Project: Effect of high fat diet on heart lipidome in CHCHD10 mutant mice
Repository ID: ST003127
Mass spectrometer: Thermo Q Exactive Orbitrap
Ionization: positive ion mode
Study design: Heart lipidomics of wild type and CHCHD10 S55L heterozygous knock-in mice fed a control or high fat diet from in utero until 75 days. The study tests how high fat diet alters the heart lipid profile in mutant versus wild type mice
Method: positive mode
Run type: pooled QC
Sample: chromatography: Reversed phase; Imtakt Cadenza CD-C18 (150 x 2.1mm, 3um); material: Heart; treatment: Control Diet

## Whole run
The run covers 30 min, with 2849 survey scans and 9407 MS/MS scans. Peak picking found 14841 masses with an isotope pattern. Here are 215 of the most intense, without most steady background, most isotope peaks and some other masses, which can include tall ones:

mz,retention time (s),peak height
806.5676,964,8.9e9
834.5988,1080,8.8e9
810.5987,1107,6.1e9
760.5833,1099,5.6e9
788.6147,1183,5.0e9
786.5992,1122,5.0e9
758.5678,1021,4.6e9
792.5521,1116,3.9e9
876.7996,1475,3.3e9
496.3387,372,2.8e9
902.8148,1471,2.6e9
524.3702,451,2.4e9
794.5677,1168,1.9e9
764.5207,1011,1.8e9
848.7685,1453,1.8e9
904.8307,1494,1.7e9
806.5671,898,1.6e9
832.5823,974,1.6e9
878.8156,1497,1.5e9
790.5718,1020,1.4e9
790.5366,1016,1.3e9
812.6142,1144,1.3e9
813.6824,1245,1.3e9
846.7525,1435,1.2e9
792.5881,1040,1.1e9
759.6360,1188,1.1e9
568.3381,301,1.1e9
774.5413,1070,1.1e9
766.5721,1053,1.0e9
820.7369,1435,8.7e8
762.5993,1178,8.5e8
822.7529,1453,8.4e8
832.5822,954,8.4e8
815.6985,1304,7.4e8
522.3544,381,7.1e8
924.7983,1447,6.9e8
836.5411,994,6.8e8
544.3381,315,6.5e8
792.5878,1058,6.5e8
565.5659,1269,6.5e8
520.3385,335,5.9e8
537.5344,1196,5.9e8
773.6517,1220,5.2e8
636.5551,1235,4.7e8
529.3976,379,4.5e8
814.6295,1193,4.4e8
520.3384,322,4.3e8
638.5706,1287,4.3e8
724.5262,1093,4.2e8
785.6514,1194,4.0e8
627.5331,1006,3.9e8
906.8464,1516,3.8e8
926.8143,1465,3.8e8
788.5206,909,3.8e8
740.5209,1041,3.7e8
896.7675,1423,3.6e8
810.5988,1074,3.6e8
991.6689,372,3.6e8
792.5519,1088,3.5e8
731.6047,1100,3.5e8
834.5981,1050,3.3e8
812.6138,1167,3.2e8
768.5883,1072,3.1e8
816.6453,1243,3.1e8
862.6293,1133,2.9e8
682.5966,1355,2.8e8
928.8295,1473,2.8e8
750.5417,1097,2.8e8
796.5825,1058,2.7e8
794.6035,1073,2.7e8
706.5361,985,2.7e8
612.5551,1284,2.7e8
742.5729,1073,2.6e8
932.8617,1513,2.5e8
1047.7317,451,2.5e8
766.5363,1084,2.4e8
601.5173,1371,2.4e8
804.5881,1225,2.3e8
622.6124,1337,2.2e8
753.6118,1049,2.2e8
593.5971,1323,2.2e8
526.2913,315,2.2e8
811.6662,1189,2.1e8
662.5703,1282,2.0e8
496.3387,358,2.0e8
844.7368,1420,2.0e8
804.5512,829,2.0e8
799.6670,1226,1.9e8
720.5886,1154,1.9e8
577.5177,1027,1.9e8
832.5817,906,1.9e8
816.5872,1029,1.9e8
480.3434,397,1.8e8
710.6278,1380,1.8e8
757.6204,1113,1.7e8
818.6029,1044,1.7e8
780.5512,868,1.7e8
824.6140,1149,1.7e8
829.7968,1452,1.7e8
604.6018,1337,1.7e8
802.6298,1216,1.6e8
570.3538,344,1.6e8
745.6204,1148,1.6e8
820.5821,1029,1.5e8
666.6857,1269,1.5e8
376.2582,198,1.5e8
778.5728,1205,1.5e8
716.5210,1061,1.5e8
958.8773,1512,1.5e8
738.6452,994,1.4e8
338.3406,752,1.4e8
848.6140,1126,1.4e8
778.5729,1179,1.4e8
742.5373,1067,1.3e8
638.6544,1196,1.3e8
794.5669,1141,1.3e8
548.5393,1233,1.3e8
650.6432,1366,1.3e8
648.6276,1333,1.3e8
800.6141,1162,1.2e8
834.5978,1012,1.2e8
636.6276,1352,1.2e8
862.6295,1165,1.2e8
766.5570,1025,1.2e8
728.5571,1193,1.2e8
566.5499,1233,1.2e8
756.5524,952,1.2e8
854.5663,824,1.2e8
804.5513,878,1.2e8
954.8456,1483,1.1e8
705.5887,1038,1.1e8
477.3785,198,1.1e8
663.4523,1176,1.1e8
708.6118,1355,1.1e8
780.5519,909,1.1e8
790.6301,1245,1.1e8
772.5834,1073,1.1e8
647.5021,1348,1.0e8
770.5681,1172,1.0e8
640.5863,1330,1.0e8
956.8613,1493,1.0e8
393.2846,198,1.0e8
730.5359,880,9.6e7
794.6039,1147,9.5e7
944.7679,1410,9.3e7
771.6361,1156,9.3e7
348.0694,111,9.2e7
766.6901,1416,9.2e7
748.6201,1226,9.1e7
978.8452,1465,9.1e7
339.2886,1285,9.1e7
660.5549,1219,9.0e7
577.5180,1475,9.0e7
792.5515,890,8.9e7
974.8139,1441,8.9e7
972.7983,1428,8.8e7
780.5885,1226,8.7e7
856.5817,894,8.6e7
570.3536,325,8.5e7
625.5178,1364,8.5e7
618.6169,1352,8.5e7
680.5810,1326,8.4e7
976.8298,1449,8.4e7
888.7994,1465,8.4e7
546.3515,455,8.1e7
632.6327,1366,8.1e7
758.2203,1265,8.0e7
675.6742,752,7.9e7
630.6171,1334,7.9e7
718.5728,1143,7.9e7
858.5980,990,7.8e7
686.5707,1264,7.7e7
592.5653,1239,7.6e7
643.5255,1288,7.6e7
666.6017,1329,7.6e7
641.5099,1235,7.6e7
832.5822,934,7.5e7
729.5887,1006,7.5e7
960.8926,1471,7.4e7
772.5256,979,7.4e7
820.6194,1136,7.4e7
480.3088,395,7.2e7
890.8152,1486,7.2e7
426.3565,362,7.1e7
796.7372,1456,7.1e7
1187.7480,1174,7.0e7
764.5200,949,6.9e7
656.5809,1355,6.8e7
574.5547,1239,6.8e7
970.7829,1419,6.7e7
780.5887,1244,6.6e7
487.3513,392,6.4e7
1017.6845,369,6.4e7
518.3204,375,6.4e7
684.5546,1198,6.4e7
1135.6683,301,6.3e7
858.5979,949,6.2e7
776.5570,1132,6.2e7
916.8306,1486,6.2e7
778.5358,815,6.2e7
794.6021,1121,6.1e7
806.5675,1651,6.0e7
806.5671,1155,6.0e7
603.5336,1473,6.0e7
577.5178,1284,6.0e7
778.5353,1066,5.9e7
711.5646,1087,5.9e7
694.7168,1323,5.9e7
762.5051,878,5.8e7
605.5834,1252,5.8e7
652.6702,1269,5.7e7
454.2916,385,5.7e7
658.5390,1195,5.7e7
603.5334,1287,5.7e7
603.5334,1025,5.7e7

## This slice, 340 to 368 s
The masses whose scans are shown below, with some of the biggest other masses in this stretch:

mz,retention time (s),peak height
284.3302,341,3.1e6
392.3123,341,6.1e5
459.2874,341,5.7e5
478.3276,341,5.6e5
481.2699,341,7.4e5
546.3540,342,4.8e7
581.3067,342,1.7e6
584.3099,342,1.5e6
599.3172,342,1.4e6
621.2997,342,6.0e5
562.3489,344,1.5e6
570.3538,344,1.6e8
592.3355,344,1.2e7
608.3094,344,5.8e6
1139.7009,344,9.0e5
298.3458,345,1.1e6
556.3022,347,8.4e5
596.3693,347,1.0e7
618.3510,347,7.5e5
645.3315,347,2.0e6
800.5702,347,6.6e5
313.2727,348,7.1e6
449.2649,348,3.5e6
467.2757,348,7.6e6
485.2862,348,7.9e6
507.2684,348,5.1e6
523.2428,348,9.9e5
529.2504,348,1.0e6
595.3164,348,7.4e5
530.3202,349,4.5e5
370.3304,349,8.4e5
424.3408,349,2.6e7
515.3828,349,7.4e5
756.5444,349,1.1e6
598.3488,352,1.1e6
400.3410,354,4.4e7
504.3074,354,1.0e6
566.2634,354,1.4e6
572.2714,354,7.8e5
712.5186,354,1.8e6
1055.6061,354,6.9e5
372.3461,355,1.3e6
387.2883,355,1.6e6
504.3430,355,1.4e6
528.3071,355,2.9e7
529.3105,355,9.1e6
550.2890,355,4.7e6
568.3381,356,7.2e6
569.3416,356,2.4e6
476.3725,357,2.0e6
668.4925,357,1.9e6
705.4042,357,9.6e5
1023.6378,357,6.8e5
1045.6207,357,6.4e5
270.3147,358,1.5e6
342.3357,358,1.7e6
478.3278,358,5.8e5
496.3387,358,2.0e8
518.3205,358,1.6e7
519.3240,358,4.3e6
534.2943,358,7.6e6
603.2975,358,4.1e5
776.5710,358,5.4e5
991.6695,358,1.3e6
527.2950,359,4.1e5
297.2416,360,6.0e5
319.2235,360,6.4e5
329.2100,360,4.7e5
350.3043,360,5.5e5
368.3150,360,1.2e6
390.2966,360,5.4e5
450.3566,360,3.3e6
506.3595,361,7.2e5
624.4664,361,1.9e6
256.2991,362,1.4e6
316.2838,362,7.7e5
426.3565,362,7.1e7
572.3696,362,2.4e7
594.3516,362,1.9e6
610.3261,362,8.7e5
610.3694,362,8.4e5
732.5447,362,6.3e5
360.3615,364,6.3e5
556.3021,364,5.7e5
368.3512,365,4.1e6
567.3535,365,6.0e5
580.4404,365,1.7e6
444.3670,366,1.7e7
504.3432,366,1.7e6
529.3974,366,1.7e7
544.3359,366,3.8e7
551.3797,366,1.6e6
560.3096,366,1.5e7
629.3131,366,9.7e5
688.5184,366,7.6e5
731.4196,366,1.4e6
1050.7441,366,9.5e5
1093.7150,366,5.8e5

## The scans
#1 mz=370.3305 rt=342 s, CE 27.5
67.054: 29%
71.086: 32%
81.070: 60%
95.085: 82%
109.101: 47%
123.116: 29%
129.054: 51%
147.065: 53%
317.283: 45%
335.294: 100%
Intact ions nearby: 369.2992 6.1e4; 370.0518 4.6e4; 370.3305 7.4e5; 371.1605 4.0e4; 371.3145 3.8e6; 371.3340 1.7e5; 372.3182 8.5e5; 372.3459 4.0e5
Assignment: Likely formula C22H43NO3 ([M+H]+, ion C22H44NO3+).
Fragment ions:
m/z 335.294 C22H39O2+ loss of H2O + NH3
m/z 317.283 C22H37O+ loss of 2 H2O + NH3
m/z 129.054 C6H9O3+
m/z 123.116 C9H15+
m/z 109.101 C8H13+
m/z 95.085 C7H11+
m/z 81.070 C6H9+
m/z 71.086 C5H11+
m/z 67.054 C5H7+

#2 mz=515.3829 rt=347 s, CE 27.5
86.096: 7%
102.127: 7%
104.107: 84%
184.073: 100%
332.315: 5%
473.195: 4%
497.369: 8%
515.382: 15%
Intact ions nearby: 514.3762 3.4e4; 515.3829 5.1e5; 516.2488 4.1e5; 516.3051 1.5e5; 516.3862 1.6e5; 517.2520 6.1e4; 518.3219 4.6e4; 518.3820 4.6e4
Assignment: Precursor ion composition C31H51N2O4+; no structure assigned.
Fragment ions:
m/z 515.382 C31H51N2O4+ (precursor)
m/z 332.315 C19H42NO3+
m/z 104.107 C5H14NO+
m/z 102.127 C6H16N+
m/z 86.096 C5H12N+

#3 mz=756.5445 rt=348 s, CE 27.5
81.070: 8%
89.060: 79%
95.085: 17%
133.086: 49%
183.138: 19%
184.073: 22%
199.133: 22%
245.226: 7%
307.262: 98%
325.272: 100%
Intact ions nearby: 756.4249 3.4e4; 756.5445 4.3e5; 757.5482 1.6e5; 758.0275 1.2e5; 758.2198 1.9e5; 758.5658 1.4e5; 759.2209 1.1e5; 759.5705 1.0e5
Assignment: Candidate ion formulas, none certain: C38H78NO13+ 0.69. Under C38H78NO13+: peaks explained: 325.272 C20H37O3+, 307.262 C20H35O2+, 245.226 C18H29+, 199.133 C11H19O3+, 183.138 C11H19O2+, 133.086 C6H13O3+, 95.085 C7H11+, 89.060 C4H9O2+, 81.070 C6H9+.

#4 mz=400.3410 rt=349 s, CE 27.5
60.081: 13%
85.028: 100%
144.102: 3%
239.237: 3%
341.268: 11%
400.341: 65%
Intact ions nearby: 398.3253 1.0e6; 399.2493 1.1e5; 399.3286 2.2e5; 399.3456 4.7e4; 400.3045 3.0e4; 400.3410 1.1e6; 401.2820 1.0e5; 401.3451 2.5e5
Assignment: Ion formula C23H46NO4+; adduct and structure open. Class: Fatty Acyls.
Fragment ions:
m/z 400.341 C23H46NO4+ (precursor)
m/z 341.268 C20H37O4+ loss of C3H9N
m/z 85.028 C4H5O2+
m/z 60.081 C3H10N+

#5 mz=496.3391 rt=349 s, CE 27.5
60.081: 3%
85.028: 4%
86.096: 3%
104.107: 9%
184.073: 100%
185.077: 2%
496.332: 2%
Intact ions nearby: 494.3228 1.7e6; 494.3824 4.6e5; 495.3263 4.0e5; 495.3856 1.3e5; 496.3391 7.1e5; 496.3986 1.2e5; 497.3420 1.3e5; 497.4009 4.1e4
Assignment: LPC 16:0, C24H50NO7P, [M+H]+; lysophosphatidylcholine by its class-specific fragments. Branching and the place of the chain on the backbone are not determined.
Fragment ions:
m/z 104.107 C5H14NO+

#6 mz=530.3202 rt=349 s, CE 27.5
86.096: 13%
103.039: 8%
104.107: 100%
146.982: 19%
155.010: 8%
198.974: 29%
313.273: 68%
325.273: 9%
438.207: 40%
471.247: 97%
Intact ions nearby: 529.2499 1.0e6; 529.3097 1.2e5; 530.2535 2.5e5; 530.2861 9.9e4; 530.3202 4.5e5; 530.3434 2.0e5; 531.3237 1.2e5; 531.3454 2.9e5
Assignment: Probably LPC 17:1, C25H50NO7P, as [M+Na]+. The spectrum may be mixed.
Fragment ions:
m/z 471.247 C22H41NaO7P+ loss of C3H9N
m/z 325.273 C20H37O3+
m/z 313.273 C19H37O3+
m/z 146.982 C2H5NaO4P+
m/z 104.107 C5H14NO+
m/z 103.039 C4H7O3+
m/z 86.096 C5H12N+

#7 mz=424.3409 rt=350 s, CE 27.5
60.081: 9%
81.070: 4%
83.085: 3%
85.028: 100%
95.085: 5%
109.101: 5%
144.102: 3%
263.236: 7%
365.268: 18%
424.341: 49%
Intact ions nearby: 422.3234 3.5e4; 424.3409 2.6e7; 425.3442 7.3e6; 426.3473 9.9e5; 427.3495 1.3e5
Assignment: Ion formula C25H46NO4+; adduct and structure open. Class: Fatty Acyls.
Fragment ions:
m/z 424.341 C25H46NO4+ (precursor)
m/z 365.268 C22H37O4+ loss of C3H9N
m/z 263.236 C18H31O+
m/z 109.101 C8H13+
m/z 95.085 C7H11+
m/z 85.028 C4H5O2+
m/z 81.070 C6H9+
m/z 60.081 C3H10N+

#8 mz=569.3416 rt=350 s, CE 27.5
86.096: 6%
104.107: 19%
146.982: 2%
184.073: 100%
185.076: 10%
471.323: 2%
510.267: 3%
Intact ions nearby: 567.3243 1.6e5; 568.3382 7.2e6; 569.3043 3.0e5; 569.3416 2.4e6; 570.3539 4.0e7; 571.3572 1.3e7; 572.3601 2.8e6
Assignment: Probably LPC 22:6, C30H50NO7P, as [M+H]+. The selected precursor is its M+1 isotope peak.

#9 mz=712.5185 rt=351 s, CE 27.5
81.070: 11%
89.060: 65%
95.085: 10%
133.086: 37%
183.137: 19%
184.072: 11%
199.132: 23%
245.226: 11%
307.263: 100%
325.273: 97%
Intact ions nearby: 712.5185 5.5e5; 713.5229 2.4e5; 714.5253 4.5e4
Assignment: Likely formula C36H70O12 ([M+NH4]+, ion C36H74NO12+).
Fragment ions:
m/z 325.273 C20H37O3+
m/z 307.263 C20H35O2+
m/z 245.226 C18H29+
m/z 199.132 C11H19O3+
m/z 183.137 C11H19O2+
m/z 133.086 C6H13O3+
m/z 95.085 C7H11+
m/z 89.060 C4H9O2+
m/z 81.070 C6H9+

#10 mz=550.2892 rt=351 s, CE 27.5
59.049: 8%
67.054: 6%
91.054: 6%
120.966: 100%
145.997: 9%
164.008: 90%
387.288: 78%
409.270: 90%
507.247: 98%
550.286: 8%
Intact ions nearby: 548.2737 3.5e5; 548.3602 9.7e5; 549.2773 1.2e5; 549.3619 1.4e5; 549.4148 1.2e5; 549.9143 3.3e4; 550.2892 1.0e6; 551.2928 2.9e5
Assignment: Ion formula C27H46NNaO7P+; adduct and structure open. Class: Glycerophospholipids.
Fragment ions:
m/z 550.286 C27H46NNaO7P+ (precursor)
m/z 507.247 C25H41NaO7P+ loss of C2H5N
m/z 409.270 C25H38NaO3+
m/z 387.288 C25H39O3+
m/z 164.008 C2H8NNaO4P+
m/z 145.997 C2H6NNaO3P+
m/z 91.054 C7H7+
m/z 67.054 C5H7+
m/z 59.049 C3H7O+

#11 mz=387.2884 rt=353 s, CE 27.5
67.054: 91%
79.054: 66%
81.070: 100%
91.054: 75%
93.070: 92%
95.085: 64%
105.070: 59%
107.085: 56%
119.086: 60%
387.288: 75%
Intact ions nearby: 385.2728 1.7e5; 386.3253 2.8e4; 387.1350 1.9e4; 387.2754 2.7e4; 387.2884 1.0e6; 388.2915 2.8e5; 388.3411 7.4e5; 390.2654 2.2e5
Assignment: Elutes with scan 10, whose fragments include this mass, so it may be a piece formed before the scan. Without that clue: Ion formula C25H39O3+; adduct and structure open. Possibly formed in the source.
Fragment ions:
m/z 387.288 C25H39O3+ (precursor)
m/z 119.086 C9H11+
m/z 107.085 C8H11+
m/z 105.070 C8H9+
m/z 95.085 C7H11+
m/z 93.070 C7H9+
m/z 91.054 C7H7+
m/z 81.070 C6H9+
m/z 79.054 C6H7+
m/z 67.054 C5H7+

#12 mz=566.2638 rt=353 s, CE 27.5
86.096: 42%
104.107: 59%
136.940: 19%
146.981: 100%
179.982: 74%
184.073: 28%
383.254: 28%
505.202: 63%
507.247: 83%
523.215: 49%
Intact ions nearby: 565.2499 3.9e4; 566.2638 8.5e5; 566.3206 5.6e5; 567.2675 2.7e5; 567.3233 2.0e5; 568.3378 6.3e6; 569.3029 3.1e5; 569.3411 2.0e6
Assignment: Comes out with scan 10, and together they fit one molecule, C27H46NO7P, as [M+Na]+ there and [M+K]+ here. That would make the ion C27H46KNO7P+.

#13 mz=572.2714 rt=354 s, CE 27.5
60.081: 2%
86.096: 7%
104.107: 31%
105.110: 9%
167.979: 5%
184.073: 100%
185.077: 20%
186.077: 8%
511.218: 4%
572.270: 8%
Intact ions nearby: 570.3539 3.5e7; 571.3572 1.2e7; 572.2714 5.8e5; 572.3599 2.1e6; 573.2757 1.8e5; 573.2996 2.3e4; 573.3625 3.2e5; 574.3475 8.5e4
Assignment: Appears at about the same time as scan 10, and together they fit one molecule, C27H46NO7P, as [M+Na]+ there and [M+2Na-H]+ here. Going by this scan only: Small ions: 104.107 C5H14NO+, 86.096 C5H12N+. The spectrum may be mixed.

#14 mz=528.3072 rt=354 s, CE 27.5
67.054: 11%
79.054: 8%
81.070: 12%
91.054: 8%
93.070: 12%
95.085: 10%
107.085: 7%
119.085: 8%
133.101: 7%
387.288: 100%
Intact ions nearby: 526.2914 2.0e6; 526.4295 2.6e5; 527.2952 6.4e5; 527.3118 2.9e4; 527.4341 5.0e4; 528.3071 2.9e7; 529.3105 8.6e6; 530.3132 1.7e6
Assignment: Elutes with scan 10, and the two masses fit one molecule, C27H46NO7P, as [M+Na]+ there and [M+H]+ here. LPE 22:5, C27H46NO7P, [M+H]+; lysophosphatidylethanolamine by its class-specific fragments.
Fragment ions:
m/z 387.288 C25H39O3+
m/z 133.101 C10H13+
m/z 119.085 C9H11+
m/z 107.085 C8H11+
m/z 95.085 C7H11+
m/z 93.070 C7H9+
m/z 91.054 C7H7+
m/z 81.070 C6H9+
m/z 79.054 C6H7+
m/z 67.054 C5H7+

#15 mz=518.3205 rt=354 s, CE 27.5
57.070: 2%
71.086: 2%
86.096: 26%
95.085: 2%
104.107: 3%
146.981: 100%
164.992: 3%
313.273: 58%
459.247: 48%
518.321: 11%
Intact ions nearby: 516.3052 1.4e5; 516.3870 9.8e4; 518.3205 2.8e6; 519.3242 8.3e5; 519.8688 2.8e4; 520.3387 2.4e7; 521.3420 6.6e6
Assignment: Elutes with scan 5, and the two masses fit one molecule, C24H50NO7P, as [M+H]+ there and [M+Na]+ here. That would make the ion C24H50NNaO7P+.
Fragment ions:
m/z 518.321 C24H50NNaO7P+ (precursor)
m/z 459.247 C21H41NaO7P+ loss of C3H9N
m/z 313.273 C19H37O3+
m/z 146.981 C2H5NaO4P+
m/z 86.096 C5H12N+

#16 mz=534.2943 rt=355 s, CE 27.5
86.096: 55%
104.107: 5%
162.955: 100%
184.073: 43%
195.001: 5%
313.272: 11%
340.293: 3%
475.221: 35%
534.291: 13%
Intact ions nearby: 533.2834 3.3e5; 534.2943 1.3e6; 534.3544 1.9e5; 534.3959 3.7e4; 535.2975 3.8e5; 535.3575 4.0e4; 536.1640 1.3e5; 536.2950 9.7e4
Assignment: Elutes with scan 5, and the two masses fit one molecule, C24H50NO7P, as [M+H]+ there and [M+K]+ here. The ion is then C24H50KNO7P+.
Fragment ions:
m/z 534.291 C24H50KNO7P+ (precursor)
m/z 475.221 C21H41KO7P+ loss of C3H9N
m/z 313.272 C19H37O3+
m/z 162.955 C2H5KO4P+
m/z 104.107 C5H14NO+
m/z 86.096 C5H12N+

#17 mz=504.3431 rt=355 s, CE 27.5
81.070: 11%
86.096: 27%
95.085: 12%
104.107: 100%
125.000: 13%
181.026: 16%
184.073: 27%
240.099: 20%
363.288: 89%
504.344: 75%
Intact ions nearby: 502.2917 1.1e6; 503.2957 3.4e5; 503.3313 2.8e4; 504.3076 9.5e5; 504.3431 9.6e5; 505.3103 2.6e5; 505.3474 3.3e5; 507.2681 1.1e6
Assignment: Likely formula C26H50NO6P ([M+H]+, ion C26H51NO6P+). Class: Glycerophospholipids.
Fragment ions:
m/z 504.344 C26H51NO6P+ (precursor)
m/z 363.288 C23H39O3+
m/z 240.099 C8H19NO5P+
m/z 181.026 C5H10O5P+
m/z 125.000 C2H6O4P+
m/z 104.107 C5H14NO+
m/z 95.085 C7H11+
m/z 86.096 C5H12N+
m/z 81.070 C6H9+

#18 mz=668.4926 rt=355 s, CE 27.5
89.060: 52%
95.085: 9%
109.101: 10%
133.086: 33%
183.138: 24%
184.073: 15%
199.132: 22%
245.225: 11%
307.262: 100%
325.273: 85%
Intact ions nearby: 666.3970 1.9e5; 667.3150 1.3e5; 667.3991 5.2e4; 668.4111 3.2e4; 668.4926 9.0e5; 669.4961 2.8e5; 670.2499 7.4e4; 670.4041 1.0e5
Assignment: Likely formula C34H66O11 ([M+NH4]+, ion C34H70NO11+).
Possible structures for C34H66O11 [M+NH4]+ (probability):
CCCCCCC(O)CC=CCCCCCCCC(=O)OCCOCCOCCOCCOCCOCCOCCOCCO (in silico), p=13%
none of these, p=87%
Fragment ions:
m/z 325.273 C20H37O3+
m/z 307.262 C20H35O2+
m/z 245.225 C18H29+
m/z 199.132 C11H19O3+
m/z 183.138 C11H19O2+
m/z 133.086 C6H13O3+
m/z 109.101 C8H13+
m/z 95.085 C7H11+
m/z 89.060 C4H9O2+

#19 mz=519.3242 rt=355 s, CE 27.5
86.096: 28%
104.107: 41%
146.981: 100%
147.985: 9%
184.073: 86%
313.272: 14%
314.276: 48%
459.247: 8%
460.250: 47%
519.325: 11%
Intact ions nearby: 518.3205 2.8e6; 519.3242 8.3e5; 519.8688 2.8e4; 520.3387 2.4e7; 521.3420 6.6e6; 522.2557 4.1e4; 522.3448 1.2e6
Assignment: Tentatively the lipid LPC 16:0 (C24H50NO7P, [M+Na]+). The selected precursor is its M+1 isotope peak.

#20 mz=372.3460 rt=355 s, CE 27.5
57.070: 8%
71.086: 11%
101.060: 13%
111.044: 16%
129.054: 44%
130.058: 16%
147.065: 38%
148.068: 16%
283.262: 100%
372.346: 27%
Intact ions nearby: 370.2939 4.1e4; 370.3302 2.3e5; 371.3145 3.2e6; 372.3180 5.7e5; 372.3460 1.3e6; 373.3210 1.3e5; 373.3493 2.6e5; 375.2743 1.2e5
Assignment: Small ions: 129.054 C6H9O3+, 111.044 C6H7O2+, 101.060 C5H9O2+, 71.086 C5H11+, 57.070 C4H9+.

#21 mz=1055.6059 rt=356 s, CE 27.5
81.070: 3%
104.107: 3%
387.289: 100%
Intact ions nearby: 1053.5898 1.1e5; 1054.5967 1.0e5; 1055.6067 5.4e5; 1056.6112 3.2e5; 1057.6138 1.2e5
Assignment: Appears at about the same time as scan 14, and the two masses fit one molecule, C27H46NO7P, as [M+H]+ there and [2M+H]+ here. Tentatively the lipid LPE 22:5 (C27H46NO7P, [2M+H]+). This ion alone may not settle the call.

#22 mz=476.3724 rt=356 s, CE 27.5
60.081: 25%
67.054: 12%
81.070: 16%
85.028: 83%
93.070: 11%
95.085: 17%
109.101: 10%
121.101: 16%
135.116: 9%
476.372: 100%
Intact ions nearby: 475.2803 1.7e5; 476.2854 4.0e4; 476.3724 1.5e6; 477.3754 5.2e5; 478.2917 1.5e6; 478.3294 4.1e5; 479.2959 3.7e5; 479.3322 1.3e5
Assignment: Ion formula C29H50NO4+; adduct and structure open. Class: Fatty Acyls.
Fragment ions:
m/z 476.372 C29H50NO4+ (precursor)
m/z 135.116 C10H15+
m/z 121.101 C9H13+
m/z 109.101 C8H13+
m/z 95.085 C7H11+
m/z 93.070 C7H9+
m/z 85.028 C4H5O2+
m/z 81.070 C6H9+
m/z 67.054 C5H7+
m/z 60.081 C3H10N+

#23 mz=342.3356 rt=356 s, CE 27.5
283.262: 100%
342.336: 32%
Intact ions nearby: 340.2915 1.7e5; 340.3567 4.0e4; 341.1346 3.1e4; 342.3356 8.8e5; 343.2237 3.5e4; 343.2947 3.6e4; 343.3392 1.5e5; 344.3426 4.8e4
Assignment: [M]+ of C21H44NO2; probably hexadecanoylcholine, CCCCCCCCCCCCCCCC(=O)OCC[N+](C)(C)C or a near isomer. Class: Organonitrogen compounds.
Fragment ions:
m/z 342.336 C21H44NO2+ (precursor)
m/z 283.262 C18H35O2+ loss of C3H9N

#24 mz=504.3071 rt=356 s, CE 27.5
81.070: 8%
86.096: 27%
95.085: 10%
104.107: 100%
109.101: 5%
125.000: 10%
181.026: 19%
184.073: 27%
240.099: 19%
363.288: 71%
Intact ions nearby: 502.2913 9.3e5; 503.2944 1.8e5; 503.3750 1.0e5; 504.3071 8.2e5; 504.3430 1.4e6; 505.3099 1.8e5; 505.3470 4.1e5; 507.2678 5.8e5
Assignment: Ion formula C25H47NO7P+; adduct and structure open. Class: Glycerophospholipids.
Fragment ions:
m/z 363.288 C23H39O3+
m/z 240.099 C8H19NO5P+
m/z 181.026 C5H10O5P+
m/z 125.000 C2H6O4P+
m/z 109.101 C8H13+
m/z 104.107 C5H14NO+
m/z 95.085 C7H11+
m/z 86.096 C5H12N+
m/z 81.070 C6H9+

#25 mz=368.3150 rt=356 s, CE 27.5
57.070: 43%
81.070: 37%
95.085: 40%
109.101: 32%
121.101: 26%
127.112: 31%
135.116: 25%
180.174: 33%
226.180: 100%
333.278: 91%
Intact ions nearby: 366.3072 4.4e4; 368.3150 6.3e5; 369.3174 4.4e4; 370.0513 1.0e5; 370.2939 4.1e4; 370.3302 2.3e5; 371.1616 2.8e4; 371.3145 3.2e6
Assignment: Likely formula C22H41NO3 ([M+H]+, ion C22H42NO3+).
Fragment ions:
m/z 333.278 C22H37O2+ loss of H2O + NH3
m/z 226.180 C13H24NO2+
m/z 180.174 C12H22N+
m/z 135.116 C10H15+
m/z 127.112 C8H15O+
m/z 121.101 C9H13+
m/z 109.101 C8H13+
m/z 95.085 C7H11+
m/z 81.070 C6H9+
m/z 57.070 C4H9+

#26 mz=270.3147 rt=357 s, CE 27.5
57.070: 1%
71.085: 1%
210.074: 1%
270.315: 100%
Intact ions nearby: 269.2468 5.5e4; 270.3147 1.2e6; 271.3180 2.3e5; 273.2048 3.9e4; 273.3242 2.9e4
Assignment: Ion formula C18H40N+; adduct and structure open. Class: Organonitrogen compounds. Possibly formed in the source.
Fragment ions:
m/z 270.315 C18H40N+ (precursor)
m/z 71.085 C5H11+
m/z 57.070 C4H9+

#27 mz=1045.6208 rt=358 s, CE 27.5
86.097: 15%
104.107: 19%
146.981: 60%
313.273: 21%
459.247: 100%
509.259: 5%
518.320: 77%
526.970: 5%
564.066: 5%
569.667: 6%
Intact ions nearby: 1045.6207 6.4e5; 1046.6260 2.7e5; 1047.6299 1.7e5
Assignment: Small ions: 104.107 C5H14NO+, 86.097 C5H12N+.

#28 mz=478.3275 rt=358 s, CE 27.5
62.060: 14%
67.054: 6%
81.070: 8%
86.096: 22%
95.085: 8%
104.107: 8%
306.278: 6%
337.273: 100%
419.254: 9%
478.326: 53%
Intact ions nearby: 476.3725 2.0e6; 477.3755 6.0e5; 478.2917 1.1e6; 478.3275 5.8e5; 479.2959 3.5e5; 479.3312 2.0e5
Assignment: Probably LPC 16:0, C24H50NO7P, as [M+H-H2O]+. This scan alone may not settle the call. The spectrum may be mixed.
Fragment ions:
m/z 478.326 C24H49NO6P+ (precursor)
m/z 419.254 C21H40O6P+ loss of C3H9N
m/z 337.273 C21H37O3+
m/z 306.278 C20H36NO+
m/z 104.107 C5H14NO+
m/z 95.085 C7H11+
m/z 86.096 C5H12N+
m/z 81.070 C6H9+
m/z 67.054 C5H7+
m/z 62.060 C2H8NO+

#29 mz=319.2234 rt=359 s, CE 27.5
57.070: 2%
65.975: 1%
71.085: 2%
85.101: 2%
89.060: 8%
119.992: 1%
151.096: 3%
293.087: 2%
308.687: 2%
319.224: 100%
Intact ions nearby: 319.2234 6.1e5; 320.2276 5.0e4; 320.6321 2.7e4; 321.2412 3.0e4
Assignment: Best ion formula, uncertain: C18H32NaO3+. This scan alone may not settle the call.
Fragment ions:
m/z 319.224 C18H32NaO3+ (precursor)
m/z 85.101 C6H13+
m/z 71.085 C5H11+
m/z 57.070 C4H9+

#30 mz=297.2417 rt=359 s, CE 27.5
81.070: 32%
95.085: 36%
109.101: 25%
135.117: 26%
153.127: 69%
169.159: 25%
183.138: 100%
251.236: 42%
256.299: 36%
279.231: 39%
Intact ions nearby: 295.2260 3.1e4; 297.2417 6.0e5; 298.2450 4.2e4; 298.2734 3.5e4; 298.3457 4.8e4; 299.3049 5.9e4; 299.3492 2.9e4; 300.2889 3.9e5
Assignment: Ion formula C18H33O3+; adduct and structure open.
Fragment ions:
m/z 279.231 C18H31O2+ loss of H2O
m/z 251.236 C17H31O+ loss of CH2O2
m/z 183.138 C11H19O2+
m/z 169.159 C11H21O+
m/z 153.127 C10H17O+
m/z 135.117 C10H15+
m/z 109.101 C8H13+
m/z 95.085 C7H11+
m/z 81.070 C6H9+

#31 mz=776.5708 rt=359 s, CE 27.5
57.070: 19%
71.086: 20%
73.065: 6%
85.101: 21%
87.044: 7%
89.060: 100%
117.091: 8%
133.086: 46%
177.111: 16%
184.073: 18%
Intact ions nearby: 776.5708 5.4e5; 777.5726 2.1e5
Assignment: Likely formula C38H78O14 ([M+NH4]+, ion C38H82NO14+). Class: Organooxygen compounds.
Possible structures for C38H78O14 [M+NH4]+ (probability):
CCCCCCCCCCCCOCCOCCOCCOCCOCCOCCOCCOCCOCCOCCOCCOCCOCCO, p=47%
none of these, p=53%
Fragment ions:
m/z 177.111 C8H17O4+
m/z 133.086 C6H13O3+
m/z 117.091 C6H13O2+
m/z 89.060 C4H9O2+
m/z 87.044 C4H7O2+
m/z 85.101 C6H13+
m/z 73.065 C4H9O+
m/z 71.086 C5H11+
m/z 57.070 C4H9+

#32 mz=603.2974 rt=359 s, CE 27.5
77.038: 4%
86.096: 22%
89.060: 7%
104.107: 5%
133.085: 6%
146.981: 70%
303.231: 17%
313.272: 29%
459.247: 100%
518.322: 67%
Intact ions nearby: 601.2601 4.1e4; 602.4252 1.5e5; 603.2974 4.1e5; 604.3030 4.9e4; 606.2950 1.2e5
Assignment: Small ions: 89.060 C4H9O2+, 86.096 C5H12N+.

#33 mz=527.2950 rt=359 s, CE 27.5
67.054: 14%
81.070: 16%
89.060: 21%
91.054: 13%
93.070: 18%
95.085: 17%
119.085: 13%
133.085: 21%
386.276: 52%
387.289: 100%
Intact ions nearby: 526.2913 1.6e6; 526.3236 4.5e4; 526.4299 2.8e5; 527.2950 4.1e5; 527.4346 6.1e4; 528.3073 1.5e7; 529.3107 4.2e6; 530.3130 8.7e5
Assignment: Ion formula C27H45NO7P+; adduct and structure open. Class: Glycerophospholipids. The selected precursor is its M+1 isotope peak.

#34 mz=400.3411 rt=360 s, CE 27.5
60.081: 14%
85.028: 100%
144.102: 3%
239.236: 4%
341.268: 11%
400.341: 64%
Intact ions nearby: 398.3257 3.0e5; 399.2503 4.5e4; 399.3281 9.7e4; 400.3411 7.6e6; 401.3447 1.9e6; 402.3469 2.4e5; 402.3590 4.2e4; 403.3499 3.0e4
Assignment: Ion formula C23H46NO4+; adduct and structure open. Class: Fatty Acyls.
Fragment ions:
m/z 400.341 C23H46NO4+ (precursor)
m/z 341.268 C20H37O4+ loss of C3H9N
m/z 239.236 C16H31O+
m/z 85.028 C4H5O2+
m/z 60.081 C3H10N+

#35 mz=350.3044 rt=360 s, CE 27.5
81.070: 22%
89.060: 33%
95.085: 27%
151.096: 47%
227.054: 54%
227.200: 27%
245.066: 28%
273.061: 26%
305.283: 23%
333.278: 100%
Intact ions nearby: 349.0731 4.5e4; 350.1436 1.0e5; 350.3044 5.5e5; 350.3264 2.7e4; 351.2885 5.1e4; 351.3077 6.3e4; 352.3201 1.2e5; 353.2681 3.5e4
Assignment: Appears at about the same time as scan 25, and the two masses fit one molecule, C22H41NO3, as [M+H]+ there and [M+H-H2O]+ here. The ion is then C22H40NO2+.
Fragment ions:
m/z 333.278 C22H37O2+ loss of NH3
m/z 305.283 C21H37O+ loss of CH3NO
m/z 227.200 C14H27O2+
m/z 95.085 C7H11+
m/z 81.070 C6H9+

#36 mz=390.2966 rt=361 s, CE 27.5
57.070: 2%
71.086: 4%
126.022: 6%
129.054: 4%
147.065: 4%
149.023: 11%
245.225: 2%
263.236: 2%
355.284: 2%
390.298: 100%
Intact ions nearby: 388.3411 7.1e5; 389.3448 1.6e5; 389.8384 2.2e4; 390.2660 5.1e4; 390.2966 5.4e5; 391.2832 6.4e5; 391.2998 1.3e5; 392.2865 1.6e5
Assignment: Appears at about the same time as scan 25, and together they fit one molecule, C22H41NO3, as [M+H]+ there and [M+Na]+ here. That would make the ion C22H41NNaO3+.

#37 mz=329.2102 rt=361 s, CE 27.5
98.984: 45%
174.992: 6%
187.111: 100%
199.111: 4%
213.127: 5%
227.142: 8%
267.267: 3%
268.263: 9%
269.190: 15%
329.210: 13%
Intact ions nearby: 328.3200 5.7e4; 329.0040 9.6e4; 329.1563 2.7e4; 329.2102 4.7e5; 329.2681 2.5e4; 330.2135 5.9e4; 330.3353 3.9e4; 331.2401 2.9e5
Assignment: Likely formula C21H28O3 ([M+H]+, ion C21H29O3+). Class: Prenol lipids.
Possible structures for C21H28O3 [M+H]+ (probability):
methyl 7-oxodehydroabietate, COC(=O)C1(C)CCCC2(C)c3ccc(C(C)C)cc3C(=O)CC12, p=49%
COC(=O)C1(C)CCCC2(C)c3cc(O)c(C(C)C)cc3C=CC12, p=14%
C=C(C)c1cc(O)cc2c1CCC1C(C)(C(=O)OC)CCCC21C, p=6%
none of these, p=31%
Fragment ions:
m/z 329.210 C21H29O3+ (precursor)
m/z 269.190 C19H25O+ loss of C2H4O2
m/z 227.142 C16H19O+
m/z 213.127 C15H17O+
m/z 187.111 C13H15O+

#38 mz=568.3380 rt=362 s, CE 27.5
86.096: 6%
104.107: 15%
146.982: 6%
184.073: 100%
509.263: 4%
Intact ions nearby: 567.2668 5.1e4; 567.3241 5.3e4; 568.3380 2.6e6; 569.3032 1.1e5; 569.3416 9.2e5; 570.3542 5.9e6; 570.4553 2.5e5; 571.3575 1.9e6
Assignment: Probably LPC 22:6, C30H50NO7P, as [M+H]+.
Fragment ions:
m/z 104.107 C5H14NO+
m/z 86.096 C5H12N+

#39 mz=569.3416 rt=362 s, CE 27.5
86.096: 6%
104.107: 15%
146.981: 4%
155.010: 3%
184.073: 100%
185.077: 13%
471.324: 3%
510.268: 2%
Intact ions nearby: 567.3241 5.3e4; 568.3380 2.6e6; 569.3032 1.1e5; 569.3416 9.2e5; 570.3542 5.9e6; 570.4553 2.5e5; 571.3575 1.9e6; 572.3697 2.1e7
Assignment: Probably LPC 22:6, C30H50NO7P, as [M+H]+. The selected precursor is its M+1 isotope peak.

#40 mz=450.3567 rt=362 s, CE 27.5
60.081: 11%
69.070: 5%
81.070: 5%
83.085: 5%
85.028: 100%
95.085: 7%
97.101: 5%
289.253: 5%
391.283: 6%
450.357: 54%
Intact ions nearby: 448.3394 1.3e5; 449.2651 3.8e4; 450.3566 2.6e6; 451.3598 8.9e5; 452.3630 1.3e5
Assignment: CAR 20:3, C27H47NO4, [M+H]+; acylcarnitine by its class-specific fragments.
Fragment ions:
m/z 450.357 C27H48NO4+ (precursor)
m/z 391.283 C24H39O4+ loss of C3H9N
m/z 289.253 C20H33O+
m/z 97.101 C7H13+
m/z 95.085 C7H11+
m/z 85.028 C4H5O2+
m/z 83.085 C6H11+
m/z 81.070 C6H9+
m/z 69.070 C5H9+
m/z 60.081 C3H10N+

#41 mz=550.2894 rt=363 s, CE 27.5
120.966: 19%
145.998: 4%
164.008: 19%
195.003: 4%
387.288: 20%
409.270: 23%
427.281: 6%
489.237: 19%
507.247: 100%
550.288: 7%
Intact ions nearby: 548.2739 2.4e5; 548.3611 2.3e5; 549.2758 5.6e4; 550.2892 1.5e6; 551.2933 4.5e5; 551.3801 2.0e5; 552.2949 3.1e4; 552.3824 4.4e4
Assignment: Elutes with scan 14, and together they fit one molecule, C27H46NO7P, as [M+H]+ there and [M+Na]+ here. The ion is then C27H46NNaO7P+.
Fragment ions:
m/z 550.288 C27H46NNaO7P+ (precursor)
m/z 507.247 C25H41NaO7P+ loss of C2H5N
m/z 489.237 C25H39NaO6P+ loss of C2H7NO
m/z 409.270 C25H38NaO3+
m/z 387.288 C25H39O3+
m/z 195.003 C3H9NaO6P+
m/z 164.008 C2H8NNaO4P+

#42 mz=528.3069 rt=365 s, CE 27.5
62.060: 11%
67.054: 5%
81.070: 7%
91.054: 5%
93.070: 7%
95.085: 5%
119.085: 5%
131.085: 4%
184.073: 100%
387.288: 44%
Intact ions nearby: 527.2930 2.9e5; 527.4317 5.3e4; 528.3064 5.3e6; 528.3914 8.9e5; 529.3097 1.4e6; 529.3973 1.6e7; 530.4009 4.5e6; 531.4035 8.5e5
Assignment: This mass peaks at the same time as that of scan 10, and together they fit one molecule, C27H46NO7P, as [M+Na]+ there and [M+H]+ here. That would make the ion C27H47NO7P+.
Fragment ions:
m/z 387.288 C25H39O3+
m/z 131.085 C10H11+
m/z 119.085 C9H11+
m/z 95.085 C7H11+
m/z 93.070 C7H9+
m/z 91.054 C7H7+
m/z 81.070 C6H9+
m/z 67.054 C5H7+
m/z 62.060 C2H8NO+

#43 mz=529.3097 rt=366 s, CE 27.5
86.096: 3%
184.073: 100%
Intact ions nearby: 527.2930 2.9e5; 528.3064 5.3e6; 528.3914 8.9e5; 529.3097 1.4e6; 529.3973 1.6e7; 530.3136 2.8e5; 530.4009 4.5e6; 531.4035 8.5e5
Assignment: Tentatively the lipid LPE 22:5 (C27H46NO7P, [M+H]+). The selected precursor is its M+1 isotope peak. The spectrum may be mixed.

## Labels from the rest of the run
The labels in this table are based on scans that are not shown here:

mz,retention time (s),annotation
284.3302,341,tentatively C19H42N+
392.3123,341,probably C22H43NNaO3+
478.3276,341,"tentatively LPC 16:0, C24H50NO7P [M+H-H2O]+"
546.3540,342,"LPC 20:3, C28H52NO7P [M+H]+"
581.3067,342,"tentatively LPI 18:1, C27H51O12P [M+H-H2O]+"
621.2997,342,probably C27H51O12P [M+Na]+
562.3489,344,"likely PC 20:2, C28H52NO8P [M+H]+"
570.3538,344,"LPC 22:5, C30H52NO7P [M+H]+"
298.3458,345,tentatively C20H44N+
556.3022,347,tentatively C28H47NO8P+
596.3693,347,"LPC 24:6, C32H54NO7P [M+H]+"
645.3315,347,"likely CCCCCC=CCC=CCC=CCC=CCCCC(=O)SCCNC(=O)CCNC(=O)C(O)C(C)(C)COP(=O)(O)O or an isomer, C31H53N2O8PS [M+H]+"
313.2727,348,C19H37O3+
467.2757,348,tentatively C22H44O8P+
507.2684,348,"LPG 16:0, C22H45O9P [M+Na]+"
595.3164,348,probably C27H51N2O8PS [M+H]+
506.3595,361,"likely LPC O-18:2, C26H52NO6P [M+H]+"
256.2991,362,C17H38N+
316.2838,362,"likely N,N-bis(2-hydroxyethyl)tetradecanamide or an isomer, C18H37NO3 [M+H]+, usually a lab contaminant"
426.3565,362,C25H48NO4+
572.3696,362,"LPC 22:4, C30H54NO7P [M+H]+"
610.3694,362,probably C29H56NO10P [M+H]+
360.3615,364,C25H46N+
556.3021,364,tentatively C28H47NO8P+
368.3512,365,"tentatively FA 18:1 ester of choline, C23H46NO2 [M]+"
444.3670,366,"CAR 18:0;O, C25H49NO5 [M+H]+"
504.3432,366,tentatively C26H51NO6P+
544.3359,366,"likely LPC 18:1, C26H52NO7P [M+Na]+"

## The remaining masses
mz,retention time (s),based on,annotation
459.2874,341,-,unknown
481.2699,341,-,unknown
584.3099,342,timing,probably [M+K]+ of the molecule that gives 546.3540 (LPC 20:3)
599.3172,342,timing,probably [M+H]+ of the molecule that gives 581.3067 (tentatively LPI 18:1)
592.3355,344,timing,probably [M+Na]+ of the molecule that gives 570.3538 (LPC 22:5)
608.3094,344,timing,probably [M+K]+ of the molecule that gives 570.3538 (LPC 22:5)
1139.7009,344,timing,probably [2M+H]+ of the molecule that gives 570.3538 (LPC 22:5)
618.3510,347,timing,probably [M+Na]+ of the molecule that gives 596.3693 (LPC 24:6)
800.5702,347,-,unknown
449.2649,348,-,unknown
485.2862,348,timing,probably [M+H]+ of the molecule that gives 507.2684 (LPG 16:0)
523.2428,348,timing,probably [M+K]+ of the molecule that gives 507.2684 (LPG 16:0)
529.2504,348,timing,probably [M+2Na-H]+ of the molecule that gives 507.2684 (LPG 16:0)
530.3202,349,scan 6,"likely LPC 17:1, C25H50NO7P [M+Na]+ (the spectrum may be mixed), often an added standard"
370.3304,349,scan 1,probably C22H43NO3 [M+H]+
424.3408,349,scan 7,C25H46NO4+
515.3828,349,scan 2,C31H51N2O4+
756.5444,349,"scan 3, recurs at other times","unknown (perhaps background, or a peak's tail)"
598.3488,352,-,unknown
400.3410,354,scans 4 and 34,C23H46NO4+
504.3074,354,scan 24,C25H47NO7P+
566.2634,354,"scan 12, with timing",probably [M+K]+ of the molecule that gives 528.3071 (LPE 22:5)
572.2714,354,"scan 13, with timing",probably [M+2Na-H]+ of the molecule that gives 528.3071 (LPE 22:5)
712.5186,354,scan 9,probably C36H70O12 [M+NH4]+
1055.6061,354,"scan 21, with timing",probably [2M+H]+ of the molecule that gives 528.3071 (LPE 22:5)
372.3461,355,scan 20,unknown
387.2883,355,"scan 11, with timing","C25H39O3+, probably an in-source fragment of the molecule that gives 528.3071 (LPE 22:5)"
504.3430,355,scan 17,probably C26H50NO6P [M+H]+
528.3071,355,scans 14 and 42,"LPE 22:5, C27H46NO7P [M+H]+"
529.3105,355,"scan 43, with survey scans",probably an isotope peak of 528.3071
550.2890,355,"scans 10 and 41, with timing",probably [M+Na]+ of the molecule that gives 528.3071 (LPE 22:5)
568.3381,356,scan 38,"likely LPC 22:6, C30H50NO7P [M+H]+"
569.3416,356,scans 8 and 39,perhaps an isotope peak of C30H51NO7P+
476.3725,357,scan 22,C29H50NO4+
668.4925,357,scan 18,probably C34H66O11 [M+NH4]+
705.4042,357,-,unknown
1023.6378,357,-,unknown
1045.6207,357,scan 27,unknown
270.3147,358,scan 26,C18H40N+
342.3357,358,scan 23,"likely hexadecanoylcholine or an isomer, C21H44NO2 [M]+"
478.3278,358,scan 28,"likely LPC 16:0, C24H50NO7P [M+H-H2O]+ (the spectrum may be mixed)"
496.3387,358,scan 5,"LPC 16:0, C24H50NO7P [M+H]+"
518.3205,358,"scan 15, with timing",probably [M+Na]+ of the molecule that gives 496.3387 (LPC 16:0)
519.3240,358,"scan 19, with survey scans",probably an isotope peak of 518.3205
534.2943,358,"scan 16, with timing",probably [M+K]+ of the molecule that gives 496.3387 (LPC 16:0)
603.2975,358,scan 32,unknown
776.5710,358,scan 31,probably C38H78O14 [M+NH4]+
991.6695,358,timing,probably [2M+H]+ of the molecule that gives 496.3387 (LPC 16:0)
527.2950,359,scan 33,perhaps an isotope peak of C27H45NO7P+
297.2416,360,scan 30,C18H33O3+
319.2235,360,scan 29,tentatively C18H32NaO3+
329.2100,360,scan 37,probably C21H28O3 [M+H]+
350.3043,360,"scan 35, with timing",probably [M+H-H2O]+ of the molecule that gives 368.3150 (C22H41NO3)
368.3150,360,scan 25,probably C22H41NO3 [M+H]+
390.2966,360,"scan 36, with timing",probably [M+Na]+ of the molecule that gives 368.3150 (C22H41NO3)
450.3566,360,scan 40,"CAR 20:3, C27H47NO4 [M+H]+"
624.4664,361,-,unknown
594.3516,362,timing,probably [M+Na]+ of the molecule that gives 572.3696 (LPC 22:4)
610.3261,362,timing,probably [M+K]+ of the molecule that gives 572.3696 (LPC 22:4)
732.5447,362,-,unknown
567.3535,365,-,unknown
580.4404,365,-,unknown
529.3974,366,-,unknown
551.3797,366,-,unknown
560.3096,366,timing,probably [M+K]+ of the molecule that gives 544.3359 (likely LPC 18:1)
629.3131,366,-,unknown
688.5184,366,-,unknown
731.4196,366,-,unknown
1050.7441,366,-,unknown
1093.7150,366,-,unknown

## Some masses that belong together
- At 342 s, 2 masses probably come from one molecule, LPC 20:3 (C28H52NO7P): 546.3540 [M+H]+ and 584.3099 [M+K]+.
- At 342 s, 2 masses probably come from one molecule, tentatively LPI 18:1 (C27H51O12P): 581.3067 [M+H-H2O]+ and 599.3172 [M+H]+.
- At 344 s, 4 masses probably come from one molecule, LPC 22:5 (C30H52NO7P): 570.3538 [M+H]+, 592.3355 [M+Na]+, 608.3094 [M+K]+ and 1139.7009 [2M+H]+.
- At 347 s, 2 masses probably come from one molecule, LPC 24:6 (C32H54NO7P): 596.3693 [M+H]+ and 618.3510 [M+Na]+.
- At 348 s, 4 masses probably come from one molecule, LPG 16:0 (C22H45O9P): 507.2684 [M+Na]+, 485.2862 [M+H]+, 523.2428 [M+K]+ and 529.2504 [M+2Na-H]+.
- At 355 s, 6 masses probably come from one molecule, LPE 22:5 (C27H46NO7P): 528.3071 [M+H]+, 550.2890 [M+Na]+, 566.2634 [M+K]+, 572.2714 [M+2Na-H]+, 1055.6061 [2M+H]+ and 387.2883 fragment.
- At 358 s, 4 masses probably come from one molecule, LPC 16:0 (C24H50NO7P): 496.3387 [M+H]+, 518.3205 [M+Na]+, 534.2943 [M+K]+ and 991.6695 [2M+H]+.
- At 360 s, 3 masses probably come from one molecule, C22H41NO3: 368.3150 [M+H]+, 390.2966 [M+Na]+ and 350.3043 [M+H-H2O]+.
- At 362 s, 3 masses probably come from one molecule, LPC 22:4 (C30H54NO7P): 572.3696 [M+H]+, 594.3516 [M+Na]+ and 610.3261 [M+K]+.
- At 366 s, 2 masses probably come from one molecule, likely LPC 18:1 (C26H52NO7P): 544.3359 [M+Na]+ and 560.3096 [M+K]+.